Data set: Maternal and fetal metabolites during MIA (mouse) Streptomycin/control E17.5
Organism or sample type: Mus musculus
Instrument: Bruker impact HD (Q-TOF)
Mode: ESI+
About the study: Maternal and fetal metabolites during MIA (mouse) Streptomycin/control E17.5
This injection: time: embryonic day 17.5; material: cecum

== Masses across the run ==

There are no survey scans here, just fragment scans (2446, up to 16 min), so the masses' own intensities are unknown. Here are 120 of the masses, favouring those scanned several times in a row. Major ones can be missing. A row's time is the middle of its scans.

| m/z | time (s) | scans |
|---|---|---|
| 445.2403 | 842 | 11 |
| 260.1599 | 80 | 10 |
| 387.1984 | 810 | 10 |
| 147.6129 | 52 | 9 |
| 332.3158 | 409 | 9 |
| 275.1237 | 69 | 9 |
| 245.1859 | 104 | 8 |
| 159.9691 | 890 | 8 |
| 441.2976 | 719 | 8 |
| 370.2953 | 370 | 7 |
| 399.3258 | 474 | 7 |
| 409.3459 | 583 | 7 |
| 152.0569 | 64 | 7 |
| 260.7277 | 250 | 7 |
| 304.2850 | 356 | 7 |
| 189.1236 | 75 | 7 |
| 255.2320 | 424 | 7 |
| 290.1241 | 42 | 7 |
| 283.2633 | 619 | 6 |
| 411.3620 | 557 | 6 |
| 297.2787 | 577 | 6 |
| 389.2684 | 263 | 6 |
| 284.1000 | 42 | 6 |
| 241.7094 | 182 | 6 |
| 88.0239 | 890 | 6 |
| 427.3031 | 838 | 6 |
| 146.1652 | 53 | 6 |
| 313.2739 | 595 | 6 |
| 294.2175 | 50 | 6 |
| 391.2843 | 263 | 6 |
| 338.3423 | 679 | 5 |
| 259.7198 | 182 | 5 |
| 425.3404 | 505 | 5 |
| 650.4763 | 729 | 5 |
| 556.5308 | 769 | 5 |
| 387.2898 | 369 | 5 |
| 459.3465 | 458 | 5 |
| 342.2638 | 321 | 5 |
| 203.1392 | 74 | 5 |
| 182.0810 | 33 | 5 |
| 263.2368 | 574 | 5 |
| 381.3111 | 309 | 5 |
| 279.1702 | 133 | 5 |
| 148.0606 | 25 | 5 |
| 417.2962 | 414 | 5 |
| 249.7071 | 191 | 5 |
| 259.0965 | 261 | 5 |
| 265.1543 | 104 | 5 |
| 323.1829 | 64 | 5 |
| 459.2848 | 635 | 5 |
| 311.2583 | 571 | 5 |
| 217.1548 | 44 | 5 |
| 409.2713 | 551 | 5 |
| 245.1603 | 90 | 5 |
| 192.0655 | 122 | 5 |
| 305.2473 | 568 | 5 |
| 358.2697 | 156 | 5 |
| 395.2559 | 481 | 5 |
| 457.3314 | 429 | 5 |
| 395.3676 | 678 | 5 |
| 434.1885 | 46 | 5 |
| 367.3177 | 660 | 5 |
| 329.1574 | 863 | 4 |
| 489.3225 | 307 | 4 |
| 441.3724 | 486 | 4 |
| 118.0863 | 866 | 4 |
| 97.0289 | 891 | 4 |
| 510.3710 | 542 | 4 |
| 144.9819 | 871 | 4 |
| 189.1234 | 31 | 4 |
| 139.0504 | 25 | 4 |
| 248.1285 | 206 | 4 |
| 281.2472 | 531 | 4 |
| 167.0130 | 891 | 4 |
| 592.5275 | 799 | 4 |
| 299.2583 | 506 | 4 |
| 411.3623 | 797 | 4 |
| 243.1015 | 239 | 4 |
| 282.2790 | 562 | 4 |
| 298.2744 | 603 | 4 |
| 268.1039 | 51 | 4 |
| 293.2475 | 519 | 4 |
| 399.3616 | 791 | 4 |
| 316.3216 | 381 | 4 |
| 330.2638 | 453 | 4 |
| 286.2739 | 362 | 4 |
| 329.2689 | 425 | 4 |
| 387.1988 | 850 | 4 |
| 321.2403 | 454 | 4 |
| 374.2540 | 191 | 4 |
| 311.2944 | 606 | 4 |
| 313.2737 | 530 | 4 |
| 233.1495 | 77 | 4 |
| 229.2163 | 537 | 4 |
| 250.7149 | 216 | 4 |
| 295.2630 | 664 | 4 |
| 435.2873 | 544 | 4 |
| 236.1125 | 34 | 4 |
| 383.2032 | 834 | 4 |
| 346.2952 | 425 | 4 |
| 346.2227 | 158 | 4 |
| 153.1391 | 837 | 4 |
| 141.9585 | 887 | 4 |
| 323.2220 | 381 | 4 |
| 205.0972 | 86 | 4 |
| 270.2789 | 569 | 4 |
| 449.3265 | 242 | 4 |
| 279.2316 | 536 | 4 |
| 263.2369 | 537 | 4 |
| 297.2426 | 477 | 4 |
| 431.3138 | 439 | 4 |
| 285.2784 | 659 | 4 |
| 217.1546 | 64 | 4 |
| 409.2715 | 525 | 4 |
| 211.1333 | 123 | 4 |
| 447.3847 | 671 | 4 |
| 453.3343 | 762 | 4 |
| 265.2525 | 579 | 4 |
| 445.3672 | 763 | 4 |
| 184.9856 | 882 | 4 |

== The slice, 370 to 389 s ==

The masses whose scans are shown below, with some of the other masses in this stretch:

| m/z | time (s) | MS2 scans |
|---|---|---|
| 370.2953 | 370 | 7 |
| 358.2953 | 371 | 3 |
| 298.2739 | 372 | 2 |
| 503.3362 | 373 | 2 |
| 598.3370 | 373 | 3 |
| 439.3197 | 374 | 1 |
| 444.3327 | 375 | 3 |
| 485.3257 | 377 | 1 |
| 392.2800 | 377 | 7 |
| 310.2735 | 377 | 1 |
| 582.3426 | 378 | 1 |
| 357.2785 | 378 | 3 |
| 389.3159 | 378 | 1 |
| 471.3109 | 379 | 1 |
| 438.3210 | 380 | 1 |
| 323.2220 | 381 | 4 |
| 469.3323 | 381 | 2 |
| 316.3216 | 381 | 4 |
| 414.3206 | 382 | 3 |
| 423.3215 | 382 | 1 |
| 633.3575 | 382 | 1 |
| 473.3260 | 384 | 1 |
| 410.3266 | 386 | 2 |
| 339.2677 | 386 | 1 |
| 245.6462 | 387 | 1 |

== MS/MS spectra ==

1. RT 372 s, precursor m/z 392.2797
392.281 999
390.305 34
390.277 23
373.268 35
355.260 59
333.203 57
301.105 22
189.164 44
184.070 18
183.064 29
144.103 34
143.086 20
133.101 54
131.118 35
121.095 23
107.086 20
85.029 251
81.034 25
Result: Tentative composition C23H38NO4+. Estimated probability 0.85. Likely class: Fatty Acyls.
Annotated peaks: 81.034 C5H5O+; 85.029 C4H5O2+; 107.086 C8H11+; 133.101 C10H13+; 143.086 C11H11+; 183.064 C9H11O4+; 189.164 C14H21+; 392.281 precursor

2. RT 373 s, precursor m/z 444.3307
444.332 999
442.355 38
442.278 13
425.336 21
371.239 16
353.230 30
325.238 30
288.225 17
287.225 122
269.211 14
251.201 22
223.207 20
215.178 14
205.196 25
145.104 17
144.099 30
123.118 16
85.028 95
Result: Tentative composition C24H46NO6+. This scan alone may not settle the call.

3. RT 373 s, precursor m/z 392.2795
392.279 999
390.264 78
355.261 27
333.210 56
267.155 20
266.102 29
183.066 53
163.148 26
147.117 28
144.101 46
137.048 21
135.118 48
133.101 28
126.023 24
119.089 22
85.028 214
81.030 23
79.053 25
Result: The ion is C23H38NO4+.

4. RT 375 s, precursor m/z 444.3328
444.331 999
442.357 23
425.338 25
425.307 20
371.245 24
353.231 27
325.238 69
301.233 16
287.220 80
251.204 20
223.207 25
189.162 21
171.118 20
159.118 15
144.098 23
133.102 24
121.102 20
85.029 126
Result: Tentative composition C24H46NO6+. This scan alone may not settle the call.

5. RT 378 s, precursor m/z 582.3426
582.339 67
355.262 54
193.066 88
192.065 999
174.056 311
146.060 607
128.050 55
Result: C34H48NO7+; most likely C34H47NO7 as [M+H]+. No structure assigned. Estimated probability 0.93. Likely class: Steroids and steroid derivatives.
Annotated peaks: 128.050 C9H6N+; 146.060 C9H8NO+; 174.056 C10H8NO2+; 192.065 C10H10NO3+; 582.339 precursor
Chance of each structure for C34H47NO7 [M+H]+: CC(CCC(=O)O)C1CCC2C3C(O)CC4CC(OC(=O)CC5C(=O)Nc6ccccc65)CCC4(C)C3CC(O)C12C (in silico) (17%); none of these (83%)

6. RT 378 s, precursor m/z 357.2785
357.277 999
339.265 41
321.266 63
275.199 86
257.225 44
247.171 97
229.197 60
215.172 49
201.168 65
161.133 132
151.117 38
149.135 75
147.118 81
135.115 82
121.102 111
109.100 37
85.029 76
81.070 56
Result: By mass alone: 121.102 C9H13+, 85.029 C4H5O2+, 81.070 C6H9+. No formula scored well. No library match.

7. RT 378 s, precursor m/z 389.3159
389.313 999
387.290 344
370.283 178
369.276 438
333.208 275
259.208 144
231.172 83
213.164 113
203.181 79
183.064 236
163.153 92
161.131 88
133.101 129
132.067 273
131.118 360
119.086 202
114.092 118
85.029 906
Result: By mass alone: 133.101 C10H13+, 131.118 C6H15N2O+. No formula scored well. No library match.

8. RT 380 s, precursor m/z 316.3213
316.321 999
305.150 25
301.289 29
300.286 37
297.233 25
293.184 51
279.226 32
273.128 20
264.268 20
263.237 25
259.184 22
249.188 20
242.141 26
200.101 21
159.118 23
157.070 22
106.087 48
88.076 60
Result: Tentative composition C19H42NO2+.

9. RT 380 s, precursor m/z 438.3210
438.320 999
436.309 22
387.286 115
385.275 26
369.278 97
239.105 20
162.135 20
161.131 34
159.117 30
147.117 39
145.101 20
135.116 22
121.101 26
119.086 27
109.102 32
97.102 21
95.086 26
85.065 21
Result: Tentative composition C25H44NO5+.

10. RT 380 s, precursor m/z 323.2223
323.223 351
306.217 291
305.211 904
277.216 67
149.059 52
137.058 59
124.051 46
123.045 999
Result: C19H31O4+; most likely C19H30O4 as [M+H]+. No structure assigned. Estimated probability 0.95.
Annotated peaks: 123.045 C7H7O2+; 149.059 C9H9O2+; 277.216 C18H29O2+ loss of CH2O2; 305.211 C19H29O3+ loss of H2O; 323.223 precursor
Chance of each structure for C19H30O4 [M+H]+: O=C(O)CCCCCCCCCCCCc1cc(O)cc(O)c1 (in silico) (17%); none of these (83%)

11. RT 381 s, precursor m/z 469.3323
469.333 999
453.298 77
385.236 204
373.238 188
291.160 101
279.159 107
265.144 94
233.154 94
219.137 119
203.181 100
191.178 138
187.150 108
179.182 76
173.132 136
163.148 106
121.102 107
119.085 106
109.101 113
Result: Tentative composition C30H45O4+. Estimated probability 0.86.
Annotated peaks: 109.101 C8H13+; 119.085 C9H11+; 121.102 C9H13+; 163.148 C12H19+; 173.132 C13H17+; 219.137 C14H19O2+; 233.154 C15H21O2+; 265.144 C15H21O4+; 279.159 C16H23O4+; 291.160 C17H23O4+; 373.238 C23H33O4+ loss of C7H12; 385.236 C24H33O4+ loss of C6H12; 469.333 precursor

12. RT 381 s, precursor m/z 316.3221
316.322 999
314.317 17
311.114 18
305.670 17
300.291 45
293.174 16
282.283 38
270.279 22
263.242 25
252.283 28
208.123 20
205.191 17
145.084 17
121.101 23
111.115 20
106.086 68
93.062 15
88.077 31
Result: Tentative composition C19H42NO2+. This scan alone may not settle the call.

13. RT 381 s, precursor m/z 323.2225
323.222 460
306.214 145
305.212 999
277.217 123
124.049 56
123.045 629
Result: C19H31O4+; most likely C19H30O4 as [M+H]+. No structure assigned. This scan alone may not settle the call. Estimated probability 0.73.
Annotated peaks: 123.045 C7H7O2+; 277.217 C18H29O2+ loss of CH2O2; 305.212 C19H29O3+ loss of H2O; 323.222 precursor
Chance of each structure for C19H30O4 [M+H]+: 1-(3,5-dihydroxyphenyl)-12-hydroxytridecan-2-one, CC(O)CCCCCCCCCC(=O)Cc1cc(O)cc(O)c1 (8%); 13-(3,5-dihydroxyphenyl)-12-hydroxytridecan-6-one, CCCCCC(=O)CCCCCC(O)Cc1cc(O)cc(O)c1 (5%); none of these (87%)

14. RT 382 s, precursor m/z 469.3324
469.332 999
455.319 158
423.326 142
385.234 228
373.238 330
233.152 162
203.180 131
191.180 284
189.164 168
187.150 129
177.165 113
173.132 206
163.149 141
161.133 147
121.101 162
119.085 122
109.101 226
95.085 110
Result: The ion is C30H45O4+. Estimated probability 1.00. Likely class: Prenol lipids.
Annotated peaks: 95.085 C7H11+; 109.101 C8H13+; 119.085 C9H11+; 121.101 C9H13+; 161.133 C12H17+; 163.149 C12H19+; 189.164 C14H21+; 191.180 C14H23+; 203.180 C15H23+; 373.238 C23H33O4+ loss of C7H12; 423.326 C29H43O2+ loss of CH2O2; 469.332 precursor

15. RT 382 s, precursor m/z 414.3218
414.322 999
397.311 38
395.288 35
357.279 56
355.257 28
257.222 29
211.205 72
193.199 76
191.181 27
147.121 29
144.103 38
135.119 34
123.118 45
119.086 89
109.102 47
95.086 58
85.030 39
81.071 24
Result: Fragments are those of a acylcarnitine. Mass fits CAR 16:1;O, C23H43NO5, as [M+H]+. Only the carbons, unsaturation and extra oxygens of the chain are known.
Annotated peaks: 95.086 C7H11+; 109.102 C8H13+; 119.086 C9H11+; 211.205 C14H27O+; 414.322 precursor

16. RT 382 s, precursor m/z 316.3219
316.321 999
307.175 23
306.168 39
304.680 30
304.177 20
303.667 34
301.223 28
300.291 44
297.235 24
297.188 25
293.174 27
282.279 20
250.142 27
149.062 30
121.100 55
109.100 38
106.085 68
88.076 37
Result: Tentative composition C19H42NO2+. This scan alone may not settle the call.

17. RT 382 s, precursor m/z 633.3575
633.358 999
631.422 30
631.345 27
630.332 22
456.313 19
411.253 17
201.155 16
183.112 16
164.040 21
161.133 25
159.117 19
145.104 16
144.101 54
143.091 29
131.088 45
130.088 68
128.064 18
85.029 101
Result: By mass alone: 161.133 C12H17+, 159.117 C12H15+, 85.029 C4H5O2+. No formula scored well. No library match.

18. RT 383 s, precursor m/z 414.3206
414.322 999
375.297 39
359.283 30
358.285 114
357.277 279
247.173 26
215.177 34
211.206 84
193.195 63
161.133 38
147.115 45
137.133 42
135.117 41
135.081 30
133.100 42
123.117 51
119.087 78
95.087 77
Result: By mass alone: 161.133 C12H17+, 137.133 C10H17+, 135.117 C10H15+, 135.081 C9H11O+, 123.117 C9H15+. No formula scored well. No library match.

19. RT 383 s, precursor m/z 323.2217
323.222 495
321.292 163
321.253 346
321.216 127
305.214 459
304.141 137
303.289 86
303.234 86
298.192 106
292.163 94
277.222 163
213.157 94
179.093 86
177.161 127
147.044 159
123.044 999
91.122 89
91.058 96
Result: C19H31O4+; most likely C19H30O4 as [M+H]+. No structure assigned.

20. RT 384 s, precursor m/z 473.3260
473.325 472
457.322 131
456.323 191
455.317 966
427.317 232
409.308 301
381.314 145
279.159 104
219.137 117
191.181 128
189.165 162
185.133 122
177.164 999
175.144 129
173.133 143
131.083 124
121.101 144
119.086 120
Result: C29H45O5+; most likely C29H44O5 as [M+H]+. No structure assigned. Estimated probability 0.93.
Annotated peaks: 119.086 C9H11+; 121.101 C9H13+; 173.133 C13H17+; 177.164 C13H21+; 185.133 C14H17+; 219.137 C14H19O2+; 279.159 C16H23O4+; 455.317 C29H43O4+ loss of H2O; 473.325 precursor

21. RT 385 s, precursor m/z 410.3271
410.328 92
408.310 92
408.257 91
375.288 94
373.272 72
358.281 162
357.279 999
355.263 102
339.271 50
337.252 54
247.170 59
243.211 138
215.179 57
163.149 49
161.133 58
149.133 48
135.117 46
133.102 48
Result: Likely ChenoDeoxyCholic acid, CC(CCC(=O)O)C1CCC2C3C(O)CC4CC(O)CCC4(C)C3CCC12C or a close isomer (C24H40O4, [M+NH4]+). Estimated probability 0.84. Likely class: Steroids and steroid derivatives.
Annotated peaks: 135.117 C10H15+; 149.133 C11H17+; 161.133 C12H17+; 163.149 C12H19+; 215.179 C16H23+; 357.279 C24H37O2+ loss of 2 H2O + NH3; 375.288 C24H39O3+ loss of H2O + NH3; 410.328 precursor

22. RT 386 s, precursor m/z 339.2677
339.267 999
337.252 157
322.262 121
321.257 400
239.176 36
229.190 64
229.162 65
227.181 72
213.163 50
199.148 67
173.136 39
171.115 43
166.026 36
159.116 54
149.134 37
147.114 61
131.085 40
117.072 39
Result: Tentative composition C24H35O+.

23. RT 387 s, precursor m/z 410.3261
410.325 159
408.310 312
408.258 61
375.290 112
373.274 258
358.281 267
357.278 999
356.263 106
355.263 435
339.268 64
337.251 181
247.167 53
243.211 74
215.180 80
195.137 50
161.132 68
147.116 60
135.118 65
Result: Tentative composition C24H44NO4+. This scan alone may not settle the call.

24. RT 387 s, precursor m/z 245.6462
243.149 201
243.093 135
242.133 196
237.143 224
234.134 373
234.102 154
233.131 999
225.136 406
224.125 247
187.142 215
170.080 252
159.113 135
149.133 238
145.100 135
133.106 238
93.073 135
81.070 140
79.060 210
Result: No formula scored well. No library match.

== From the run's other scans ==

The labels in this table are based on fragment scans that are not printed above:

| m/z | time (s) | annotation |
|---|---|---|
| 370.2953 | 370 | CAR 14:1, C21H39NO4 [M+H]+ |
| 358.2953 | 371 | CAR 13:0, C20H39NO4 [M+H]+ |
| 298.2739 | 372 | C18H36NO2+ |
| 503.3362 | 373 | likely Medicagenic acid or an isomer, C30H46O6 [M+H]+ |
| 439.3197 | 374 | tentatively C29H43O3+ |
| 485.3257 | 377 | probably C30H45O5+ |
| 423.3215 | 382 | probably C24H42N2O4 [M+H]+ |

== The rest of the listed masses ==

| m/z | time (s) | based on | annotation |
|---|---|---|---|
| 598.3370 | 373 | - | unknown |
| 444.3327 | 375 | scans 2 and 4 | tentatively C24H46NO6+ |
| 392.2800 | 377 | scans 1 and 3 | tentatively C23H38NO4+ |
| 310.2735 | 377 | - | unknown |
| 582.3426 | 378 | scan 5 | probably C34H47NO7 [M+H]+ |
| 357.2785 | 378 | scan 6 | unknown |
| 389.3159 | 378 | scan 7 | unknown |
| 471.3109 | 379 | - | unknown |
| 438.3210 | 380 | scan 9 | tentatively C25H44NO5+ |
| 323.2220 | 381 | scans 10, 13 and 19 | probably C19H30O4 [M+H]+ |
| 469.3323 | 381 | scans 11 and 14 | tentatively C30H45O4+ |
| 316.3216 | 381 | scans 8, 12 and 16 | tentatively C19H42NO2+ |
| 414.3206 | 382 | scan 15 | CAR 16:1;O, C23H43NO5 [M+H]+ |
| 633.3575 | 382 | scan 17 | unknown |
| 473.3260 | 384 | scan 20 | probably C29H44O5 [M+H]+ |
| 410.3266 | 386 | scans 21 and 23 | likely ChenoDeoxyCholic acid or an isomer, C24H40O4 [M+NH4]+ |
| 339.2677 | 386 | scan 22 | tentatively C24H35O+ |
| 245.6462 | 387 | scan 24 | unknown |